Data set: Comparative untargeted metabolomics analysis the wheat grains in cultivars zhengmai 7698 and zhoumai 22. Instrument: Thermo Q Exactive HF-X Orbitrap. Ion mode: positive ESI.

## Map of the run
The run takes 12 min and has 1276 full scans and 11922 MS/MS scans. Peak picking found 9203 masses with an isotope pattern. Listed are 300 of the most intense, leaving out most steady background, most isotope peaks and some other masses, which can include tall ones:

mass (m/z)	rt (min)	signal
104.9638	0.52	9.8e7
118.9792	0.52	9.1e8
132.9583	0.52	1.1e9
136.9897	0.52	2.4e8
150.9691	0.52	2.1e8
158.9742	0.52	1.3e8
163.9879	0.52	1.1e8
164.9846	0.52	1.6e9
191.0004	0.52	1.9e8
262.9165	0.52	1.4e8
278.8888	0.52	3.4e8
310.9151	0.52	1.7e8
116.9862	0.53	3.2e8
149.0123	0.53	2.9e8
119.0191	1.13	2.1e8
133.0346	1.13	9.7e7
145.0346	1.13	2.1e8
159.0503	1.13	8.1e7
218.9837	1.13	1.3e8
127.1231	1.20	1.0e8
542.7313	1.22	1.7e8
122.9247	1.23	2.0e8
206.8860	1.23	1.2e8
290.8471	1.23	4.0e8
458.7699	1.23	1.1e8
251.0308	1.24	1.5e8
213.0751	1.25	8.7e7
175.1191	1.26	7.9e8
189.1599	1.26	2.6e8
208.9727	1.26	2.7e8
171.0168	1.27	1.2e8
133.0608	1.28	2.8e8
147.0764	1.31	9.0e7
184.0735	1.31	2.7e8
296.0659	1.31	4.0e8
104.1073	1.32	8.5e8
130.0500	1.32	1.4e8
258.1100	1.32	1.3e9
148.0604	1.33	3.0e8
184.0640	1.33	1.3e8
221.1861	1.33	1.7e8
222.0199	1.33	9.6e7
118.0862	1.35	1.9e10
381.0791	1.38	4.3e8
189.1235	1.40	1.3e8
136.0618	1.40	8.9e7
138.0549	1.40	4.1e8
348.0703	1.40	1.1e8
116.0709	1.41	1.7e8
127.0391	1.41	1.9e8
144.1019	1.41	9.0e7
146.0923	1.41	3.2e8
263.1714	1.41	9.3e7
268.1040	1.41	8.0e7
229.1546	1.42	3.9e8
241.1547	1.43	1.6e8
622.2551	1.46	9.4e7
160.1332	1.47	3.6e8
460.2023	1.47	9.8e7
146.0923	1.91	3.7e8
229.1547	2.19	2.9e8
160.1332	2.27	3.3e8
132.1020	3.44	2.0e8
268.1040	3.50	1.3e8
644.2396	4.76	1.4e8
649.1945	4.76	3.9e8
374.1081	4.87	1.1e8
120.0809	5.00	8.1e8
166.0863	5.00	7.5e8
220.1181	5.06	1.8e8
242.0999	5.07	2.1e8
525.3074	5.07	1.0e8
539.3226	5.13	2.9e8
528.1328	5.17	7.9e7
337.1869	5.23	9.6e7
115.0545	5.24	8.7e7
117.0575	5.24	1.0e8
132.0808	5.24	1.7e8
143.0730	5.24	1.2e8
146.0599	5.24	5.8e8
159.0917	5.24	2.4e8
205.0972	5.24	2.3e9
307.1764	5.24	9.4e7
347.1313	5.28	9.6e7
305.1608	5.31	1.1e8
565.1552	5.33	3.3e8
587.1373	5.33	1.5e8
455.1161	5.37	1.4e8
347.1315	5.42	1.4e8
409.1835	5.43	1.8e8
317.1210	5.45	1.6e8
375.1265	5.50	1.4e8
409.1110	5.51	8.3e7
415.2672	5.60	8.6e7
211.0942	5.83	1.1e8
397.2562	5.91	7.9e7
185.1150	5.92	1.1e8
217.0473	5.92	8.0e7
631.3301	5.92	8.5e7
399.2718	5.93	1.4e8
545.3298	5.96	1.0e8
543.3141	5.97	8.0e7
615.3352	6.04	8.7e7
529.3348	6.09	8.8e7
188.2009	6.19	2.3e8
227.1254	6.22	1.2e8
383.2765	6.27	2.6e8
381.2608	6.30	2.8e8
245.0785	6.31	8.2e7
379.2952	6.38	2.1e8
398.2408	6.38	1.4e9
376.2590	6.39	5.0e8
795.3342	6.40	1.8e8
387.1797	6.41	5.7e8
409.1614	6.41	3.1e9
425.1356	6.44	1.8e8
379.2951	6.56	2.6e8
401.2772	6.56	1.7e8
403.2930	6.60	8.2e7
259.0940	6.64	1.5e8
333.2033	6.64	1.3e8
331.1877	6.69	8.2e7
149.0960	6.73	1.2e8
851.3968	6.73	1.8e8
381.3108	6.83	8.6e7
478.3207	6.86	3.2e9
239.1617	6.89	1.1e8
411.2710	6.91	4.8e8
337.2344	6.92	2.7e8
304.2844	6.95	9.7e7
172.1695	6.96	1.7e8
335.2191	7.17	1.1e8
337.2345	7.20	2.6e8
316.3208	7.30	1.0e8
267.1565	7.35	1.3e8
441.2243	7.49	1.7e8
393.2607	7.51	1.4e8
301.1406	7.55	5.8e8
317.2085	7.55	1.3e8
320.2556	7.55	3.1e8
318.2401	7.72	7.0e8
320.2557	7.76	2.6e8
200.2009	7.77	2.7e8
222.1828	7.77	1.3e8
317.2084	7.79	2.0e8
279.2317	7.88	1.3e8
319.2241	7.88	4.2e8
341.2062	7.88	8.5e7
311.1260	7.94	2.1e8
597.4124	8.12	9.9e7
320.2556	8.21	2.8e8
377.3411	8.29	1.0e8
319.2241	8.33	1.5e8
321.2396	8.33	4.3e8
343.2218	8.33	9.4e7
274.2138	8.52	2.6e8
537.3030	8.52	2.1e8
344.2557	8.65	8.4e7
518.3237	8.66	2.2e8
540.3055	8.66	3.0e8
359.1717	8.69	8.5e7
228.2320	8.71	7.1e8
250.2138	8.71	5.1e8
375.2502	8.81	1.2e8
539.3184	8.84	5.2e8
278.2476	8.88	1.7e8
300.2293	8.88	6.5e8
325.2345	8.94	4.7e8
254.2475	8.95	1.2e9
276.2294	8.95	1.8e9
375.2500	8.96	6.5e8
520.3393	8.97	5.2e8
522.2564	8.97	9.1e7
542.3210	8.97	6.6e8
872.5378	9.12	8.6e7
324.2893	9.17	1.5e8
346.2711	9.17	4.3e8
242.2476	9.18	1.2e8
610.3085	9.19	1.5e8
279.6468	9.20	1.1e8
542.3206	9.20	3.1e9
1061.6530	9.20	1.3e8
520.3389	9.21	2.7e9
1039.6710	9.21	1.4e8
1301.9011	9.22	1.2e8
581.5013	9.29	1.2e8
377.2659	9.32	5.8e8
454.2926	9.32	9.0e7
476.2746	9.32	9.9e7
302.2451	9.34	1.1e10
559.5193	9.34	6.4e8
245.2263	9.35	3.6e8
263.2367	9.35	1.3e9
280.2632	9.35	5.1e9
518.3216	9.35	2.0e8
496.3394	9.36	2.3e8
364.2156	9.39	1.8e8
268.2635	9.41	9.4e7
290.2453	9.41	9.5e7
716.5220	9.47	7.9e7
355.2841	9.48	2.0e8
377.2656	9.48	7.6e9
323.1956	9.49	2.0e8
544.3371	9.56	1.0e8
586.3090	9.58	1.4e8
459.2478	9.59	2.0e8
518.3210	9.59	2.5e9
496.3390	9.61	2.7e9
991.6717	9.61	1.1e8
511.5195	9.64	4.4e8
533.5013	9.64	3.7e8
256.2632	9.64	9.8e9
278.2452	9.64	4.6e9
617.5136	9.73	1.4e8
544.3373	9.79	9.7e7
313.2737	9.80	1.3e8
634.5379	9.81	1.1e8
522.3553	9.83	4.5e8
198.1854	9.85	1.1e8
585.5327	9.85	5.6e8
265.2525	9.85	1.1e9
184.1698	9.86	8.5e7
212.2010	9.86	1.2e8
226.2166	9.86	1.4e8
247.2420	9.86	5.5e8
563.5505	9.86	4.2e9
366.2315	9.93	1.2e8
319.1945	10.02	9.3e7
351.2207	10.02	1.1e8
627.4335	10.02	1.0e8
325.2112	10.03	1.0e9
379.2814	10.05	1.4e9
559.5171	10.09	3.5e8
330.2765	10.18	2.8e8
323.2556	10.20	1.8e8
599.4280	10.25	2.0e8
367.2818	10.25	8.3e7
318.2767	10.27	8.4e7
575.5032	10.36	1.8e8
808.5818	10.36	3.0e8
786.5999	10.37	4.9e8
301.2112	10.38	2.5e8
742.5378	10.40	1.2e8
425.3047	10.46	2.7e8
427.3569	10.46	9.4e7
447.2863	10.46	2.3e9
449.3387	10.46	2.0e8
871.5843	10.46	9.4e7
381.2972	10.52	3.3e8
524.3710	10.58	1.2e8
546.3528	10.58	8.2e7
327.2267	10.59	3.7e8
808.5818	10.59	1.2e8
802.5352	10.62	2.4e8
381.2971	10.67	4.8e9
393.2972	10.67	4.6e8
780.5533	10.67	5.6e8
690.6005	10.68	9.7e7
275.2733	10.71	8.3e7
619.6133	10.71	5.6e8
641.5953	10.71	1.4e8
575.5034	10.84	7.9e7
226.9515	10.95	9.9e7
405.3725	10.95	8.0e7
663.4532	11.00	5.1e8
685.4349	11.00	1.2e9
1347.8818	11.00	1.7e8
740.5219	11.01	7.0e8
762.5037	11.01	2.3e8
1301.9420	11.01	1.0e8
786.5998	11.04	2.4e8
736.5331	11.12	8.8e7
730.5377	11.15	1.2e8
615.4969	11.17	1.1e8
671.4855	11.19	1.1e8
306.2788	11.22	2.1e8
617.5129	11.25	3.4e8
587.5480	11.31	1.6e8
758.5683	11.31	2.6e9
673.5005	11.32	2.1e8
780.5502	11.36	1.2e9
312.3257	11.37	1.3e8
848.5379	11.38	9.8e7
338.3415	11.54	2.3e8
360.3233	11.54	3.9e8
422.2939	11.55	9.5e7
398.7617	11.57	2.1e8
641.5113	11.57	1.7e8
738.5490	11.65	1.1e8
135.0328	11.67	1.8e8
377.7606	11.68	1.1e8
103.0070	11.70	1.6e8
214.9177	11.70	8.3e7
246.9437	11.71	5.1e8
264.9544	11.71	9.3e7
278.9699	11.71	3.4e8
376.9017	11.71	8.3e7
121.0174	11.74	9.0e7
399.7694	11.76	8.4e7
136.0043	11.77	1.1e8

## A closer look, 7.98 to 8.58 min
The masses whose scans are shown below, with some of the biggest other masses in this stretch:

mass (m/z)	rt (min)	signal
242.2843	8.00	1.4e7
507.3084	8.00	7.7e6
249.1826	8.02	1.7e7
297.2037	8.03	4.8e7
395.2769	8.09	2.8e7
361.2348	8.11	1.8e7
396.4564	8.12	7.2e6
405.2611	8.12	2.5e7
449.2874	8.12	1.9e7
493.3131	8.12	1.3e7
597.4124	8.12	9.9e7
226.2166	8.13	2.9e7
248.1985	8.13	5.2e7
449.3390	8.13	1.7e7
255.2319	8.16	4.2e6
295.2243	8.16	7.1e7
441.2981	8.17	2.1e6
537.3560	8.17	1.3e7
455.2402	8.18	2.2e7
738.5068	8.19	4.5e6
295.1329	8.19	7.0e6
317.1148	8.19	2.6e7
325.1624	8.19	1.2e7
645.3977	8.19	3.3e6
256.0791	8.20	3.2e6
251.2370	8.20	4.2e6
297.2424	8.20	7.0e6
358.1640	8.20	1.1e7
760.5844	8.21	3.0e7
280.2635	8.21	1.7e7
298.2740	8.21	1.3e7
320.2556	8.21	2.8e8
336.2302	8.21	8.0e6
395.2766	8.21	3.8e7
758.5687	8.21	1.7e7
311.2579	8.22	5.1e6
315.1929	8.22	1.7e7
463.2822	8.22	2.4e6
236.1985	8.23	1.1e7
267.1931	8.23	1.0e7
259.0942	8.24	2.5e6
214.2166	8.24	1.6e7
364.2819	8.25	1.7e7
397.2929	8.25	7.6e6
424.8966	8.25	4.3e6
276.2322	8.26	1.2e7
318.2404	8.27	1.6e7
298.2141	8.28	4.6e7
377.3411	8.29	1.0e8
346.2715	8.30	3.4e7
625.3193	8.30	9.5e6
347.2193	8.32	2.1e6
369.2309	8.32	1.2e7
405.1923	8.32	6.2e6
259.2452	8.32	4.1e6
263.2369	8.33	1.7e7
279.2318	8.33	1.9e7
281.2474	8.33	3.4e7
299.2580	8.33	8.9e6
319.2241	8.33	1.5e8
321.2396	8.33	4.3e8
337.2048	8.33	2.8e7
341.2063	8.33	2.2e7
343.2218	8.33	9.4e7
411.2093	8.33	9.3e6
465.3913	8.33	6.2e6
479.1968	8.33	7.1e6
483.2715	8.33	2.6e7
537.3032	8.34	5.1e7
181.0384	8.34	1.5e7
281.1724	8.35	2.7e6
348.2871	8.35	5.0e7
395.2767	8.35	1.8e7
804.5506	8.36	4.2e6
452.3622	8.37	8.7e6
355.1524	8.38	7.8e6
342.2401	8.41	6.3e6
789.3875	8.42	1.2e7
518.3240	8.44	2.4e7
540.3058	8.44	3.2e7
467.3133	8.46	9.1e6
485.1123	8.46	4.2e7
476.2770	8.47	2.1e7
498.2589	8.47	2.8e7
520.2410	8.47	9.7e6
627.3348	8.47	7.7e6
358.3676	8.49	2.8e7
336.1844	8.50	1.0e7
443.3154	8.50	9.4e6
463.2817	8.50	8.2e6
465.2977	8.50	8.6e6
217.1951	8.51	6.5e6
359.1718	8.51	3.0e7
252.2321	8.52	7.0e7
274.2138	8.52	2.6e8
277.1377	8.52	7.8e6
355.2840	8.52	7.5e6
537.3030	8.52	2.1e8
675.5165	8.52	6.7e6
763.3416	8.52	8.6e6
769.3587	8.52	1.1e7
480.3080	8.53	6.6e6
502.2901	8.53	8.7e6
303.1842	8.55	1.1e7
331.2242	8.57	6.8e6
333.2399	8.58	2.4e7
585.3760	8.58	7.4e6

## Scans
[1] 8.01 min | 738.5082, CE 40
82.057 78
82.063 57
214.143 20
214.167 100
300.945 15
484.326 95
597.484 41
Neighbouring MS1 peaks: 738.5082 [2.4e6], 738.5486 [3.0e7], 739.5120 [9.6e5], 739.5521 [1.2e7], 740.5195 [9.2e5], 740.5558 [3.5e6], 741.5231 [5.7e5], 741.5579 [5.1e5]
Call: Composition C41H73NO8P+; not identified further. This scan alone may not settle the call. The spectrum may be mixed.

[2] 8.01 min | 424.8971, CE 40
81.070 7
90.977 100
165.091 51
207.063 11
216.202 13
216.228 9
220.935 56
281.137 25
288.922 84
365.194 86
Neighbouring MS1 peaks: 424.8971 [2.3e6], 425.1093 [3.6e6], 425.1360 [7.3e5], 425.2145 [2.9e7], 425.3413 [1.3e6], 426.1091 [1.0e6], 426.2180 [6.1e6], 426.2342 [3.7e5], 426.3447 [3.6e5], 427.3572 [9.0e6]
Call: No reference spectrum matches. Formula: undetermined. Low-mass fragments fit 81.070 C6H9+. The spectrum may be mixed.

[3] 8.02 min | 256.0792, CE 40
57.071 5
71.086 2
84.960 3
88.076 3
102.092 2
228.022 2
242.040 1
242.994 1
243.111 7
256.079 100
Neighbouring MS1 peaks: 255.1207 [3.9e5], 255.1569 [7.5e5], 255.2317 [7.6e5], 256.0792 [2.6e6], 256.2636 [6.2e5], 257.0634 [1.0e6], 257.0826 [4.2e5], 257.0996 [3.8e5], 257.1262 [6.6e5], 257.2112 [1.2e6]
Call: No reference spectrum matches. Formula: undetermined. Low-mass fragments fit 102.092 C5H12NO+, 88.076 C4H10NO+, 71.086 C5H11+, 57.071 C4H9+.

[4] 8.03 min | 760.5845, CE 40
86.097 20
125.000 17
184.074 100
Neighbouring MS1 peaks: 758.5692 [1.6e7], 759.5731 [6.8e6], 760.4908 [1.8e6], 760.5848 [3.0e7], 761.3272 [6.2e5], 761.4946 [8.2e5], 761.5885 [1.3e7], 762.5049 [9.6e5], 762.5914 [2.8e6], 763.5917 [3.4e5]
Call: [M+H]+ of PC 34:1, C42H82NO8P (rule-based lipid annotation).
Peak formulas, by exact mass: 86.097 C5H12N+; 125.000 C2H6O4P+; 184.074 C5H15NO4P+

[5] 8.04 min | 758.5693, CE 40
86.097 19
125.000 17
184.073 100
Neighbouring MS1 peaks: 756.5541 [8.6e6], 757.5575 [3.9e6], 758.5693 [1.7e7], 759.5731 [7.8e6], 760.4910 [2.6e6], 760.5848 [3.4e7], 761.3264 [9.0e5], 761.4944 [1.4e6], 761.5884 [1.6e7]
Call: Level 3: PC 34:2 | C42H80NO8P | [M+H]+.
Peak formulas, by exact mass: 86.097 C5H12N+; 125.000 C2H6O4P+; 184.073 C5H15NO4P+

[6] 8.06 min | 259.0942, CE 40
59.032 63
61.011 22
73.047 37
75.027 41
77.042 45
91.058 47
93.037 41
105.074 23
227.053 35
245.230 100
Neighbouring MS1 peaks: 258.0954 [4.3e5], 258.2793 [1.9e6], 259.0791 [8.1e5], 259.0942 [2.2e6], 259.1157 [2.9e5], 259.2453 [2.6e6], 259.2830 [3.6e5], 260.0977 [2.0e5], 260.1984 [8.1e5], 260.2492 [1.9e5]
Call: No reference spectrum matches. Formula: undetermined. The spectrum may be mixed.

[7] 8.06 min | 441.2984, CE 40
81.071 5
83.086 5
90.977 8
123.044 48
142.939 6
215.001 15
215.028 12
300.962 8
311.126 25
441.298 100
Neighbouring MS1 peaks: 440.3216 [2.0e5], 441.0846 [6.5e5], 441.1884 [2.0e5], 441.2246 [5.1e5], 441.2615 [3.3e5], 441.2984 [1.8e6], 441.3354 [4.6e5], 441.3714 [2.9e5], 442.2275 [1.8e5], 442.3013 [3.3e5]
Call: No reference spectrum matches. Formula: undetermined. Low-mass fragments fit 123.044 C7H7O2+, 83.086 C6H11+, 81.071 C6H9+. The spectrum may be mixed.

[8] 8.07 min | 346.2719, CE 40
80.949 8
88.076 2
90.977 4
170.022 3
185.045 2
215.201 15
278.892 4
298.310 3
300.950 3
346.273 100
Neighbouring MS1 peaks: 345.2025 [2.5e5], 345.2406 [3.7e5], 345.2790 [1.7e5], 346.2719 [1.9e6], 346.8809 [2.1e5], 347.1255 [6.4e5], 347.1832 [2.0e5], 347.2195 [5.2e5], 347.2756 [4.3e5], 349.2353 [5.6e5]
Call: Tentative composition C20H37NNaO2+. This ion alone may not settle the call.

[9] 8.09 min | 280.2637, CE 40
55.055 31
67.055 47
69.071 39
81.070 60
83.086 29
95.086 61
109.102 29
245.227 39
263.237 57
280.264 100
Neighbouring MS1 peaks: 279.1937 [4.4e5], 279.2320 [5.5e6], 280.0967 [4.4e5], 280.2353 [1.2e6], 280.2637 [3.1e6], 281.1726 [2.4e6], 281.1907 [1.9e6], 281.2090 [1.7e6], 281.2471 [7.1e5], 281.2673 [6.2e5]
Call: Composition C18H34NO+; not identified further. Likely class: Fatty Acyls.
Peak formulas, by exact mass: 55.055 C4H7+; 67.055 C5H7+; 69.071 C5H9+; 81.070 C6H9+; 83.086 C6H11+; 95.086 C7H11+; 109.102 C8H13+; 245.227 C18H29+ (H2O + NH3 lost); 263.237 C18H31O+ (NH3 lost); 280.264 C18H34NO+ (precursor)

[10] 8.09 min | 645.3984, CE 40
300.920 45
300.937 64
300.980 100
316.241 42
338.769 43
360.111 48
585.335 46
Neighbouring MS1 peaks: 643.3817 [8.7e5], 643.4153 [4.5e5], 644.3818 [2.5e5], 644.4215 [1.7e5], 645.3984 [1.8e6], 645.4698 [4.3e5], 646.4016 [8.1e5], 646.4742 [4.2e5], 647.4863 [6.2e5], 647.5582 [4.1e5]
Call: Tentative composition C35H58NaO9+. This scan alone may not settle the call.

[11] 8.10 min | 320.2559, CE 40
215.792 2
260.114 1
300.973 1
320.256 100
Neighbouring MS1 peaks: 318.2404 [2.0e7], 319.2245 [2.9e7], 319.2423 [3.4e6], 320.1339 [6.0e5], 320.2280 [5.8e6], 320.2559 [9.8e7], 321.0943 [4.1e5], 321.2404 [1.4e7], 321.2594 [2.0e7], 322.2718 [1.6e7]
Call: Composition C18H35NNaO2+; not identified further. This ion alone may not settle the call.

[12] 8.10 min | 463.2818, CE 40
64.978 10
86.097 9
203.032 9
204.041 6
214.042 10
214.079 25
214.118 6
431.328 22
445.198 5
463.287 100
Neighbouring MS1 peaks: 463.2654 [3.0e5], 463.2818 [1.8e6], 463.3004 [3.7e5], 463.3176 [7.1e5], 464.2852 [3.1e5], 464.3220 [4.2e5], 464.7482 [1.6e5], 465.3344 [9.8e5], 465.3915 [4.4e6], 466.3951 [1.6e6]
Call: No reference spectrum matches. Formula: undetermined. Low-mass fragments fit 86.097 C5H12N+.

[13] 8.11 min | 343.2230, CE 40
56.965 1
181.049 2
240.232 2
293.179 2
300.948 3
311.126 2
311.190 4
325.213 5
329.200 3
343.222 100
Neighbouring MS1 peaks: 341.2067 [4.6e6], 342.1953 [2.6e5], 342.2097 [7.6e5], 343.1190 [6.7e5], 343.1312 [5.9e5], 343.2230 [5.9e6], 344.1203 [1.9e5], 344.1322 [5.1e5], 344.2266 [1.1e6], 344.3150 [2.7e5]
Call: Tentative composition C17H31N2O5+. The call may need more than this one scan.

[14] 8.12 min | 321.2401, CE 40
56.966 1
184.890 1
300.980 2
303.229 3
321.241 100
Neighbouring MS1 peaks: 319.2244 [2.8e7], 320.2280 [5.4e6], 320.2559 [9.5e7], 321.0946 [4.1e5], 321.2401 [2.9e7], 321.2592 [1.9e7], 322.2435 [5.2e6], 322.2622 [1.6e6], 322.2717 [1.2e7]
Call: Tentative composition C18H34NaO3+. May be an in-source fragment.

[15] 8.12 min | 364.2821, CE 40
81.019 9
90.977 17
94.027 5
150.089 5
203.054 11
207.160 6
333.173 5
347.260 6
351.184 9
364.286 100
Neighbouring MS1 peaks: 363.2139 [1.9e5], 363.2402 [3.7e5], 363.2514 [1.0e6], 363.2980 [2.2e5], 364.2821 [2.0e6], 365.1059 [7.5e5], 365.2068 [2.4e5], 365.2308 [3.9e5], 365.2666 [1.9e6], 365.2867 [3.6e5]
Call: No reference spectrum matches. Formula: undetermined.

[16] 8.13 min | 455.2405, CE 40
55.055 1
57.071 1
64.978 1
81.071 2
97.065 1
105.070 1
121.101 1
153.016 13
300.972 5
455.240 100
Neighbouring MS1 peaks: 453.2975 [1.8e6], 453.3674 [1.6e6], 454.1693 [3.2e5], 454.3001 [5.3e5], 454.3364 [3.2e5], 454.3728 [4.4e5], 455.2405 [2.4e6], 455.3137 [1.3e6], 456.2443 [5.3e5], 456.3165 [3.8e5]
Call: Ion C25H36NaO6+, likely [M+Na]+ of C25H36O6; structure open. Likely class: Prenol lipids.
Peak formulas, by exact mass: 55.055 C4H7+; 57.071 C4H9+; 81.071 C6H9+; 97.065 C6H9O+; 105.070 C8H9+; 121.101 C9H13+; 153.016 C5H6NaO4+; 455.240 C25H36NaO6+ (precursor)

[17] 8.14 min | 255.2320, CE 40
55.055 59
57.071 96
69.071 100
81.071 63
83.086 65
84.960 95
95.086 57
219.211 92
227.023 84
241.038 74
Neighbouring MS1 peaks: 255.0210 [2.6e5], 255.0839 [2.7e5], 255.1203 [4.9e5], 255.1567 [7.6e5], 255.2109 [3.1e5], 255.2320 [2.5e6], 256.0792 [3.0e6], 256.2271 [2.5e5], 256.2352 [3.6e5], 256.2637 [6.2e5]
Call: Composition C16H31O2+; not identified further. Likely class: Fatty Acyls.
Peak formulas, by exact mass: 55.055 C4H7+; 57.071 C4H9+; 69.071 C5H9+; 81.071 C6H9+; 83.086 C6H11+; 95.086 C7H11+; 219.211 C16H27+ (2 H2O lost)

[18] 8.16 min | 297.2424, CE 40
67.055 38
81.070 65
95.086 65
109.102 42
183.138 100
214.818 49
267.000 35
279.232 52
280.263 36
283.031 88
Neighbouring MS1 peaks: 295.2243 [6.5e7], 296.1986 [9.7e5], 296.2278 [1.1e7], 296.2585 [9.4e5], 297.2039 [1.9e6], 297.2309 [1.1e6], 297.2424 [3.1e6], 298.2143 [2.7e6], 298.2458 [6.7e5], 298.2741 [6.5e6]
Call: Composition C18H33O3+; not identified further.
Peak formulas, by exact mass: 67.055 C5H7+; 81.070 C6H9+; 95.086 C7H11+; 109.102 C8H13+; 183.138 C11H19O2+; 279.232 C18H31O2+ (H2O lost)

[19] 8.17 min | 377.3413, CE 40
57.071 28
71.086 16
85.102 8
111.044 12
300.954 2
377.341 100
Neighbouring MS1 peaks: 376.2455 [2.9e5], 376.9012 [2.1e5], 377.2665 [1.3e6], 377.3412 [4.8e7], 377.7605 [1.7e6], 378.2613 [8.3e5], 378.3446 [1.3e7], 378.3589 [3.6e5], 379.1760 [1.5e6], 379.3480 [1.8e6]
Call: Composition C25H45O2+; not identified further. Likely class: Phenols.
Peak formulas, by exact mass: 57.071 C4H9+; 71.086 C5H11+; 85.102 C6H13+; 111.044 C6H7O2+; 377.341 C25H45O2+ (precursor)

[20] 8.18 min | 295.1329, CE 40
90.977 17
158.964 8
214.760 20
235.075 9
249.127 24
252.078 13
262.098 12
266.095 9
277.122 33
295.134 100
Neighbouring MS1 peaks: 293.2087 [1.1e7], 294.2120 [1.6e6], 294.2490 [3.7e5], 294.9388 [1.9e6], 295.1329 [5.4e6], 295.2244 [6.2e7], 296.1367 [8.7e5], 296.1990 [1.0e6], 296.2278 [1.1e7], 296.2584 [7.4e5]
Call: Ion C19H19O3+, likely [M+H]+ of C19H18O3; structure open. Likely class: Prenol lipids.
Structure candidates for C19H18O3 [M+H]+, most likely first: Cc1coc2c1C(O)C(=O)c1c-2ccc2c1C=CCC2(C)C (in silico), p=0.12; none of these, p=0.88
Peak formulas, by exact mass: 249.127 C18H17O+ (CH2O2 lost); 252.078 C16H12O3+•; 262.098 C18H14O2+•; 266.095 C17H14O3+•; 277.122 C19H17O2+ (H2O lost); 295.134 C19H19O3+ (precursor)

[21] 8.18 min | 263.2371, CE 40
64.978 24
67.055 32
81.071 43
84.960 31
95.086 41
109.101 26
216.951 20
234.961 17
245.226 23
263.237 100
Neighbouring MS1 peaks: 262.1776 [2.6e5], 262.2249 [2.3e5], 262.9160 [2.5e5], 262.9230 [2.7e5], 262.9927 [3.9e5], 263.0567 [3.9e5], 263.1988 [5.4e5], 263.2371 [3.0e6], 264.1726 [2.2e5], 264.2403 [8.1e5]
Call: Composition C18H31O+; not identified further.
Peak formulas, by exact mass: 67.055 C5H7+; 81.071 C6H9+; 95.086 C7H11+; 109.101 C8H13+; 245.226 C18H29+ (H2O lost); 263.237 C18H31O+ (precursor)

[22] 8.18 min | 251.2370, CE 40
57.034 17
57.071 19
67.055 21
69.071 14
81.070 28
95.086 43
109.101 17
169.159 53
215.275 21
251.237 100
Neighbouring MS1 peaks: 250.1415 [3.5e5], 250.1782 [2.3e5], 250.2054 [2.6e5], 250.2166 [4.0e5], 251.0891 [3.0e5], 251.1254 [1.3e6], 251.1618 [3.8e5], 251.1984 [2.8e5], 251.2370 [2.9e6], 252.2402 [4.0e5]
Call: Composition C17H31O+; not identified further. Likely class: Organooxygen compounds.
Peak formulas, by exact mass: 57.034 C3H5O+; 57.071 C4H9+; 67.055 C5H7+; 69.071 C5H9+; 81.070 C6H9+; 95.086 C7H11+; 109.101 C8H13+; 169.159 C11H21O+ (C6H10 lost); 251.237 C17H31O+ (precursor)

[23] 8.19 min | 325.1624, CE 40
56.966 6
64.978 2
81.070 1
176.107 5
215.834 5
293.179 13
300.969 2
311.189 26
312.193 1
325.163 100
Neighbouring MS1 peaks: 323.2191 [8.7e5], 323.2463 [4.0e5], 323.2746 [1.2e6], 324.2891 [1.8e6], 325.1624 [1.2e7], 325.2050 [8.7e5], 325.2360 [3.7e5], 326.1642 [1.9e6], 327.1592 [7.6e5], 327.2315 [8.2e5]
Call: Tentative composition C15H26NaO6+. The call may need more than this one scan.

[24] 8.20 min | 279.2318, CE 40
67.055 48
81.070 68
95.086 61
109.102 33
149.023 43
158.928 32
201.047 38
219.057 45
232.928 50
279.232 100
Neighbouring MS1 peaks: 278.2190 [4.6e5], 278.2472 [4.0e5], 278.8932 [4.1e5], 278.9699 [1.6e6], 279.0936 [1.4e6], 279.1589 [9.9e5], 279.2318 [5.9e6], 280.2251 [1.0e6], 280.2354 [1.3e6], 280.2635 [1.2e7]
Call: Composition C18H31O2+; not identified further.
Peak formulas, by exact mass: 67.055 C5H7+; 81.070 C6H9+; 95.086 C7H11+; 109.102 C8H13+; 279.232 C18H31O2+ (precursor)

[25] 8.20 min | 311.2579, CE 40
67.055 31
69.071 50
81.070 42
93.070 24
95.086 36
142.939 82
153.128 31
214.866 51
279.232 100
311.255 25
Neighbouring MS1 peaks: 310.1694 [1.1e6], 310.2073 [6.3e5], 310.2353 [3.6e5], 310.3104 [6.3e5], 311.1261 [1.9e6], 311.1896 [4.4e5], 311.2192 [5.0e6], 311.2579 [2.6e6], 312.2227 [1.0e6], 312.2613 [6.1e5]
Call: Composition C19H35O3+; not identified further.
Peak formulas, by exact mass: 67.055 C5H7+; 69.071 C5H9+; 81.070 C6H9+; 93.070 C7H9+; 95.086 C7H11+; 153.128 C10H17O+; 279.232 C18H31O2+ (CH4O lost)

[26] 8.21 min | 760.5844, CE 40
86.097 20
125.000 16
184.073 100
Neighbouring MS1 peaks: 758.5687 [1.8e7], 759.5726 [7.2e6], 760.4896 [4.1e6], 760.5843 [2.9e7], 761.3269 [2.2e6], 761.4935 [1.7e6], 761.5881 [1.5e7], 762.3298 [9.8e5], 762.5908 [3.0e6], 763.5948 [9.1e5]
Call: Lipid: PC 34:1 (C42H82NO8P, [M+H]+).
Peak formulas, by exact mass: 86.097 C5H12N+; 125.000 C2H6O4P+; 184.073 C5H15NO4P+

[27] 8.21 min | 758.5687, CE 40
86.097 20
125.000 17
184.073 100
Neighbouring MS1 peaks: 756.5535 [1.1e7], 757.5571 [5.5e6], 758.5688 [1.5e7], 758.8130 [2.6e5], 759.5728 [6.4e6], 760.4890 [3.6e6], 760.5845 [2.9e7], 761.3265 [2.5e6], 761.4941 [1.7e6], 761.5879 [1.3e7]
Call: PC 34:2, C42H80NO8P, [M+H]+; phosphatidylcholine by its class-specific fragments.
Peak formulas, by exact mass: 86.097 C5H12N+; 125.000 C2H6O4P+; 184.073 C5H15NO4P+

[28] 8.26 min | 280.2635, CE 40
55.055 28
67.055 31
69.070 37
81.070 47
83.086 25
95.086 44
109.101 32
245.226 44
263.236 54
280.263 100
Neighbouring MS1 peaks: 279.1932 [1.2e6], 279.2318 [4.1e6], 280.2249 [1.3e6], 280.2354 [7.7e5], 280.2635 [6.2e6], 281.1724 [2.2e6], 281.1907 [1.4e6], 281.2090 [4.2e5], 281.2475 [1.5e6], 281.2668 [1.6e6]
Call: Composition C18H34NO+; not identified further. Likely class: Fatty Acyls.
Peak formulas, by exact mass: 55.055 C4H7+; 67.055 C5H7+; 69.070 C5H9+; 81.070 C6H9+; 83.086 C6H11+; 95.086 C7H11+; 109.101 C8H13+; 245.226 C18H29+ (H2O + NH3 lost); 280.263 C18H34NO+ (precursor)

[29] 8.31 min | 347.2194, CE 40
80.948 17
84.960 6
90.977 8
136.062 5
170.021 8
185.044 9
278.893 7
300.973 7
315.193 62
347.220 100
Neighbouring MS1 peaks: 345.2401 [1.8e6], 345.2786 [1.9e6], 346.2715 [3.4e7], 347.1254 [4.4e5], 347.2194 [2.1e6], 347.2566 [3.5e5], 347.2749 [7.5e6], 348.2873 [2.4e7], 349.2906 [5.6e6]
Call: Composition C19H32NaO4+; not identified further. This ion alone may not settle the call.
Peak formulas, by exact mass: 315.193 C18H28NaO3+ (CH4O lost); 347.220 C19H32NaO4+ (precursor)

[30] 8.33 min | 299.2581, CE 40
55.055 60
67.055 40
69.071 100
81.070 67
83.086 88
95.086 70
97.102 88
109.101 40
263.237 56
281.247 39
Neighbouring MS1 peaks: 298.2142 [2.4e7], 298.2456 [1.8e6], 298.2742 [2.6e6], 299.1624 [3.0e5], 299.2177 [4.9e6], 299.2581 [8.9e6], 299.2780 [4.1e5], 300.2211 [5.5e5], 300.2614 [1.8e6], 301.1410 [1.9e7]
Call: This mass peaks at the same time as that of scan 14, and together they fit one molecule, C18H34O3, as [M+Na]+ there and [M+H]+ here. The ion is then C18H35O3+.
Peak formulas, by exact mass: 55.055 C4H7+; 67.055 C5H7+; 69.071 C5H9+; 81.070 C6H9+; 83.086 C6H11+; 95.086 C7H11+; 97.102 C7H13+; 109.101 C8H13+; 263.237 C18H31O+ (2 H2O lost)

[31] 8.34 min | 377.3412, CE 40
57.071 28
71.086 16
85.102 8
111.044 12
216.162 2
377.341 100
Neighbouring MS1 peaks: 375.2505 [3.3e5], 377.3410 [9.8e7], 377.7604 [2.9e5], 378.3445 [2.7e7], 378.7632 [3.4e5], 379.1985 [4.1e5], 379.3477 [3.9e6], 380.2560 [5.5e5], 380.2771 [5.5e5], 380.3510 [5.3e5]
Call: Composition C25H45O2+; not identified further. Likely class: Phenols.
Peak formulas, by exact mass: 57.071 C4H9+; 71.086 C5H11+; 85.102 C6H13+; 111.044 C6H7O2+; 377.341 C25H45O2+ (precursor)

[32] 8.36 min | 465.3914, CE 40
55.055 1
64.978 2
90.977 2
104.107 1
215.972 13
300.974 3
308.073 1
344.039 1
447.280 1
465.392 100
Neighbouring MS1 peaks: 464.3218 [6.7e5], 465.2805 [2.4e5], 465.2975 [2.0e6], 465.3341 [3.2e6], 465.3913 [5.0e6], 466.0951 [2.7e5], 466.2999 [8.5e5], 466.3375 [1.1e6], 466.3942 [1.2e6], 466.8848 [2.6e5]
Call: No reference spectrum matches. Formula: undetermined. Low-mass fragments fit 104.107 C5H14NO+, 55.055 C4H7+. The spectrum may be mixed.

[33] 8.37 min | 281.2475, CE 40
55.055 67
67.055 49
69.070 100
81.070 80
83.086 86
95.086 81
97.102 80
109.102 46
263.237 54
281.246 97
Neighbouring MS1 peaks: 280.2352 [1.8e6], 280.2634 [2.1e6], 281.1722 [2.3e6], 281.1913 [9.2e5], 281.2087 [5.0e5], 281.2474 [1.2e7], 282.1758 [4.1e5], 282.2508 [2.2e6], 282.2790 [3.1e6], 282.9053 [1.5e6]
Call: Lipid FA 18:2 (C18H32O2, [M+H]+), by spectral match. Belongs to fatty acid.
Peak formulas, by exact mass: 55.055 C4H7+; 67.055 C5H7+; 69.070 C5H9+; 81.070 C6H9+; 83.086 C6H11+; 95.086 C7H11+; 97.102 C7H13+; 109.102 C8H13+; 263.237 C18H31O+ (H2O lost); 281.246 C18H33O2+ (precursor)

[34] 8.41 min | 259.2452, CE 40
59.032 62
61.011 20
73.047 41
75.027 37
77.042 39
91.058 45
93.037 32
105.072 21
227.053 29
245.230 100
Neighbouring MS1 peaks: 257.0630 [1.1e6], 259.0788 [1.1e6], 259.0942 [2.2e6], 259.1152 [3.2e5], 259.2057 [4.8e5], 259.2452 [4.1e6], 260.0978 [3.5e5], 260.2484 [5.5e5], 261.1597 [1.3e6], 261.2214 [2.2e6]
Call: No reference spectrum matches. Formula: undetermined. The spectrum may be mixed.

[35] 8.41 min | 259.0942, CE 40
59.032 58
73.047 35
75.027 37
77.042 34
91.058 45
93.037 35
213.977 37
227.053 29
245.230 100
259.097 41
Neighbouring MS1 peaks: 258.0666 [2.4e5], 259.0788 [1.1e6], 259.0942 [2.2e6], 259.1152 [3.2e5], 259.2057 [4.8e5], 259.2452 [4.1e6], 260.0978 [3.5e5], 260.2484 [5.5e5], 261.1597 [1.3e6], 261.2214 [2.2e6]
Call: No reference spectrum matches. Formula: undetermined. The spectrum may be mixed.

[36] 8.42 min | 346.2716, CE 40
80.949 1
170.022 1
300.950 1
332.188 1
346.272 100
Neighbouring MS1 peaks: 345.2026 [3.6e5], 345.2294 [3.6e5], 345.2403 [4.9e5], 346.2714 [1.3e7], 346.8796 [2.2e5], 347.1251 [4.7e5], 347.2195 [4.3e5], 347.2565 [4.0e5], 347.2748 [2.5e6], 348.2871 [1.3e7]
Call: Composition C20H37NNaO2+; not identified further. This ion alone may not settle the call.

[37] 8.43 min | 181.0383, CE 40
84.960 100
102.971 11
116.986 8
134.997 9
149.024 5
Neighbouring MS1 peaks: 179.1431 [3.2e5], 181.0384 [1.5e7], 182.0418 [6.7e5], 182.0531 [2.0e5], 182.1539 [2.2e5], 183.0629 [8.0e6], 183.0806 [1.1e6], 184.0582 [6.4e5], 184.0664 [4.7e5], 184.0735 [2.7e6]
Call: Likely inorganic or metal-containing ion.

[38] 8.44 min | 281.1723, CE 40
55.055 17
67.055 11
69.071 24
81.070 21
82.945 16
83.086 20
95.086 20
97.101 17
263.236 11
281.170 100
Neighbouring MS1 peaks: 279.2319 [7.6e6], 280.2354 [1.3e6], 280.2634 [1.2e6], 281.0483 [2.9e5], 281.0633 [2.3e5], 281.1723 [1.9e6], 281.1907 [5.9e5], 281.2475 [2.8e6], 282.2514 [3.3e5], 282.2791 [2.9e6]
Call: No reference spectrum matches. Formula: undetermined. Low-mass fragments fit 97.101 C7H13+, 95.086 C7H11+, 83.086 C6H11+, 81.070 C6H9+, 69.071 C5H9+, 67.055 C5H7+, 55.055 C4H7+. The spectrum may be mixed.

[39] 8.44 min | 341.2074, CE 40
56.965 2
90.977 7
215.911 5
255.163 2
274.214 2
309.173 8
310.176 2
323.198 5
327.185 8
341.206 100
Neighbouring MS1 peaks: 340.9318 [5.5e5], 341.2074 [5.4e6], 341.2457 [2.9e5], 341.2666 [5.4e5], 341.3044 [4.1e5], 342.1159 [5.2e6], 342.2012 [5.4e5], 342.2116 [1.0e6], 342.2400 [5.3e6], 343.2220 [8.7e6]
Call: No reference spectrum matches. Formula: undetermined. Precursor loses H2O to 323.198.

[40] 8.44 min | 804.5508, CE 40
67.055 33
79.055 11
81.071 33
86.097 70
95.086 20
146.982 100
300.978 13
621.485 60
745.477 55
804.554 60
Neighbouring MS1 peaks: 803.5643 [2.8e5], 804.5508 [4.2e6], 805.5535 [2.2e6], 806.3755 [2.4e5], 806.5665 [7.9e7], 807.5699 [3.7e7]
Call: Tentatively the lipid PC 36:4 (C44H80NO8P, [M+Na]+).
Peak formulas, by exact mass: 67.055 C5H7+; 79.055 C6H7+; 81.071 C6H9+; 86.097 C5H12N+; 95.086 C7H11+; 146.982 C2H5NaO4P+; 745.477 C41H71NaO8P+ (C3H9N lost); 804.554 C44H80NNaO8P+ (precursor)

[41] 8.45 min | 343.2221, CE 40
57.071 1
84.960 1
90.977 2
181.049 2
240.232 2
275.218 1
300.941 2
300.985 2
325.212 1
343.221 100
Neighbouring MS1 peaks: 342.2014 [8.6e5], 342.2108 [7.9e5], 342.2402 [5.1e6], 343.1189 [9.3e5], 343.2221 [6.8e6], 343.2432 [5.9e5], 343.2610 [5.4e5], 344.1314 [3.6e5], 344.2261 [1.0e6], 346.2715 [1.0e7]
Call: This mass peaks at the same time as that of scan 14, and the two masses fit one molecule, C18H34O3, as [M+Na]+ there and [M+2Na-H]+ here. Going by this scan only: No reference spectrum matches. Formula: undetermined. Precursor loses H2O to 325.212. Low-mass fragments fit 57.071 C4H9+.

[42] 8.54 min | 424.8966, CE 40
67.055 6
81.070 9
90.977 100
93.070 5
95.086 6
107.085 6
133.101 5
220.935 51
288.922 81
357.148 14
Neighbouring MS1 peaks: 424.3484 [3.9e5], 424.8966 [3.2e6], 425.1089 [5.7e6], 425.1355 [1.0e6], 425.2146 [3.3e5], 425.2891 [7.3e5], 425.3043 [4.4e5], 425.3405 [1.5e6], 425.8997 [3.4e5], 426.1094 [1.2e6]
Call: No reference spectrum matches. Formula: undetermined. Low-mass fragments fit 107.085 C8H11+, 95.086 C7H11+, 81.070 C6H9+, 67.055 C5H7+. The spectrum may be mixed.

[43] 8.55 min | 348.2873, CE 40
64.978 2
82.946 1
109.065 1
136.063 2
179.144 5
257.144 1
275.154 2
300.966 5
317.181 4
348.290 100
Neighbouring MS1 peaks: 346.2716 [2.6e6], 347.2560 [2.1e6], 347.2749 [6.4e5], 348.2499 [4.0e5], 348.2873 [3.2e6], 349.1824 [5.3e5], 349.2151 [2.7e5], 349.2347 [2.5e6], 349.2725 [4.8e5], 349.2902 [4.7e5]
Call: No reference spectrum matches. Formula: undetermined. Low-mass fragments fit 109.065 C7H9O+.

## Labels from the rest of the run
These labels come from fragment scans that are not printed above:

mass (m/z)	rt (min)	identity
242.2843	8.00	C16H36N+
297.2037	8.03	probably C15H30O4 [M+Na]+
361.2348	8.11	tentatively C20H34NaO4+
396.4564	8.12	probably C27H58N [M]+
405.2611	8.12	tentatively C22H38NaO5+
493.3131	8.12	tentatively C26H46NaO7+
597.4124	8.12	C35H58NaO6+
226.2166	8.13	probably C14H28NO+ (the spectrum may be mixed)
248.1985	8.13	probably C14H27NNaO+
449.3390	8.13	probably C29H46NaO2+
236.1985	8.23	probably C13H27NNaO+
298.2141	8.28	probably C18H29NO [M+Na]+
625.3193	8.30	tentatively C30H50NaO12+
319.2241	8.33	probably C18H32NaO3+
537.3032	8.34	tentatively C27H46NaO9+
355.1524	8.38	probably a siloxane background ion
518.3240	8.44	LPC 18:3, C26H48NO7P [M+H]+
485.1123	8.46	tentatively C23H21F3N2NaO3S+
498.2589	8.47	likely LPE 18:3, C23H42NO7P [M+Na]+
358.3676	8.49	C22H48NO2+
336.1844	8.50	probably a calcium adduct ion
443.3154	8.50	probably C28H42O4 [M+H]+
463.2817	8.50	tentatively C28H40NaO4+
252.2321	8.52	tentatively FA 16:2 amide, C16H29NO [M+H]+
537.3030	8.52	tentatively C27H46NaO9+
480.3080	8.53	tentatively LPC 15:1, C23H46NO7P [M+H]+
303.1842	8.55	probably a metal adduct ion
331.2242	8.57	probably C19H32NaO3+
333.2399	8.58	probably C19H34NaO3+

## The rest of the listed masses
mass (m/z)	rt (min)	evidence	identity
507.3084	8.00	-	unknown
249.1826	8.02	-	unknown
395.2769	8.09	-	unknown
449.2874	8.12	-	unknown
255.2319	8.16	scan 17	C16H31O2+
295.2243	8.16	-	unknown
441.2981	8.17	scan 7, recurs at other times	unknown (perhaps background, or a peak's tail)
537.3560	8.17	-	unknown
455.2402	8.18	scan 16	probably C25H36O6 [M+Na]+
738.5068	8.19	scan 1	probably C41H73NO8P+ (the spectrum may be mixed)
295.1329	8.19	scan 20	probably C19H18O3 [M+H]+
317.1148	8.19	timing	probably [M+Na]+ of the molecule that gives 295.1329 (C19H18O3)
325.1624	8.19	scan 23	tentatively C15H26NaO6+
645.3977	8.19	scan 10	tentatively C35H58NaO9+
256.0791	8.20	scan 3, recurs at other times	unknown (perhaps background, or a peak's tail)
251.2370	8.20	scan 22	C17H31O+
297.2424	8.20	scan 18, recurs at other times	C18H33O3+ (perhaps background, or a peak's tail)
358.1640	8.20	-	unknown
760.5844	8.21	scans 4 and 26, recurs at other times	PC 34:1, C42H82NO8P [M+H]+ (perhaps background, or a peak's tail)
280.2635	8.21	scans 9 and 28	C18H34NO+
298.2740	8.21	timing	probably [M+H]+ of the molecule that gives 320.2556 (C18H35NO2)
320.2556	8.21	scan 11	probably C18H35NNaO2+, which with 298.2740 and 336.2302 fits [M+Na]+ of C18H35NO2
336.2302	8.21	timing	probably [M+K]+ of the molecule that gives 320.2556 (C18H35NO2)
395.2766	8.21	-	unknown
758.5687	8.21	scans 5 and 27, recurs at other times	PC 34:2, C42H80NO8P [M+H]+ (perhaps background, or a peak's tail)
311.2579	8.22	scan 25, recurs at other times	C19H35O3+ (perhaps background, or a peak's tail)
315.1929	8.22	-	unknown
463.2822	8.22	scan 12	unknown
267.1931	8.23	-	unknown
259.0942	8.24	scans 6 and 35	unknown
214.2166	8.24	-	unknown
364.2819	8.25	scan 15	unknown
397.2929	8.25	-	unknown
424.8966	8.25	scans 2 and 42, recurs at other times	unknown (perhaps background, or a peak's tail)
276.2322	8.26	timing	probably [M+H]+ of the molecule that gives 298.2141 (C18H29NO)
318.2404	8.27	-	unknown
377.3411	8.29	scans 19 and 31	C25H45O2+
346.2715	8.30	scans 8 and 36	tentatively C20H37NNaO2+
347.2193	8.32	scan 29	probably C19H32NaO4+
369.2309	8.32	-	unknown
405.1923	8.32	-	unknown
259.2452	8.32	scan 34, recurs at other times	unknown (perhaps background, or a peak's tail)
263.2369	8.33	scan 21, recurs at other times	C18H31O+ (perhaps background, or a peak's tail)
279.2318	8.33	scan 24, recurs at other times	C18H31O2+ (perhaps background, or a peak's tail)
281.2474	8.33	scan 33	putatively FA 18:2, C18H32O2 [M+H]+
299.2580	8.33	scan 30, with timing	probably [M+H]+ of the molecule that gives 321.2396 (tentatively C18H34O3)
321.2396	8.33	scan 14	tentatively C18H34NaO3+, which with 299.2580 fits [M+Na]+ of C18H34O3
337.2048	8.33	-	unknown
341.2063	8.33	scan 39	unknown
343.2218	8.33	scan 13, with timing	tentatively C17H31N2O5+, though it may just be [M+2Na-H]+ of the molecule that gives 321.2396 (tentatively C18H34O3)
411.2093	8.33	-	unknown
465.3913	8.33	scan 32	unknown
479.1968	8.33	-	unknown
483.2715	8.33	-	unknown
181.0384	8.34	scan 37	probably an inorganic or metal-containing ion
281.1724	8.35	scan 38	unknown
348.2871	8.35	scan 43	unknown
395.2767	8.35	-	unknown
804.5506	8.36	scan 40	tentatively PC 36:4, C44H80NO8P [M+Na]+
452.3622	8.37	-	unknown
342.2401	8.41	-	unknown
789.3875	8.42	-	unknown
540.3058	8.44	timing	probably [M+Na]+ of the molecule that gives 518.3240 (LPC 18:3)
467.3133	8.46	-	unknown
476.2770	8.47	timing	probably [M+H]+ of the molecule that gives 498.2589 (likely LPE 18:3)
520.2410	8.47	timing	probably [M+2Na-H]+ of the molecule that gives 498.2589 (likely LPE 18:3)
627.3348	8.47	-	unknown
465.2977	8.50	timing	probably [M+Na]+ of the molecule that gives 443.3154 (C28H42O4)
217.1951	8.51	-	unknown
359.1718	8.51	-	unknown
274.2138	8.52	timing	probably [M+Na]+ of the molecule that gives 252.2321 (tentatively FA 16:2 amide)
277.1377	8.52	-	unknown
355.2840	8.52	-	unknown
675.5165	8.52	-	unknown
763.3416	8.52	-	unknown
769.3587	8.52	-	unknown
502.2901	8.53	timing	probably [M+Na]+ of the molecule that gives 480.3080 (tentatively LPC 15:1)
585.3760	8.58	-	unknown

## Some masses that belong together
- At 8.19 min, 2 masses probably come from one molecule, C19H18O3: 295.1329 [M+H]+ and 317.1148 [M+Na]+.
- At 8.21 min, 3 masses probably come from one molecule, C18H35NO2: 320.2556 [M+Na]+, 298.2740 [M+H]+ and 336.2302 [M+K]+.
- At 8.28 min, 2 masses probably come from one molecule, C18H29NO: 298.2141 [M+Na]+ and 276.2322 [M+H]+.
- At 8.33 min, 2 masses probably come from one molecule, C18H34O3: 321.2396 [M+Na]+ and 299.2580 [M+H]+.
- At 8.44 min, 2 masses probably come from one molecule, LPC 18:3 (C26H48NO7P): 518.3240 [M+H]+ and 540.3058 [M+Na]+.
- At 8.47 min, 3 masses probably come from one molecule, likely LPE 18:3 (C23H42NO7P): 498.2589 [M+Na]+, 476.2770 [M+H]+ and 520.2410 [M+2Na-H]+.
- At 8.50 min, 2 masses probably come from one molecule, C28H42O4: 443.3154 [M+H]+ and 465.2977 [M+Na]+.
- At 8.52 min, 2 masses probably come from one molecule, tentatively FA 16:2 amide (C16H29NO): 252.2321 [M+H]+ and 274.2138 [M+Na]+.
- At 8.53 min, 2 masses probably come from one molecule, tentatively LPC 15:1 (C23H46NO7P): 480.3080 [M+H]+ and 502.2901 [M+Na]+.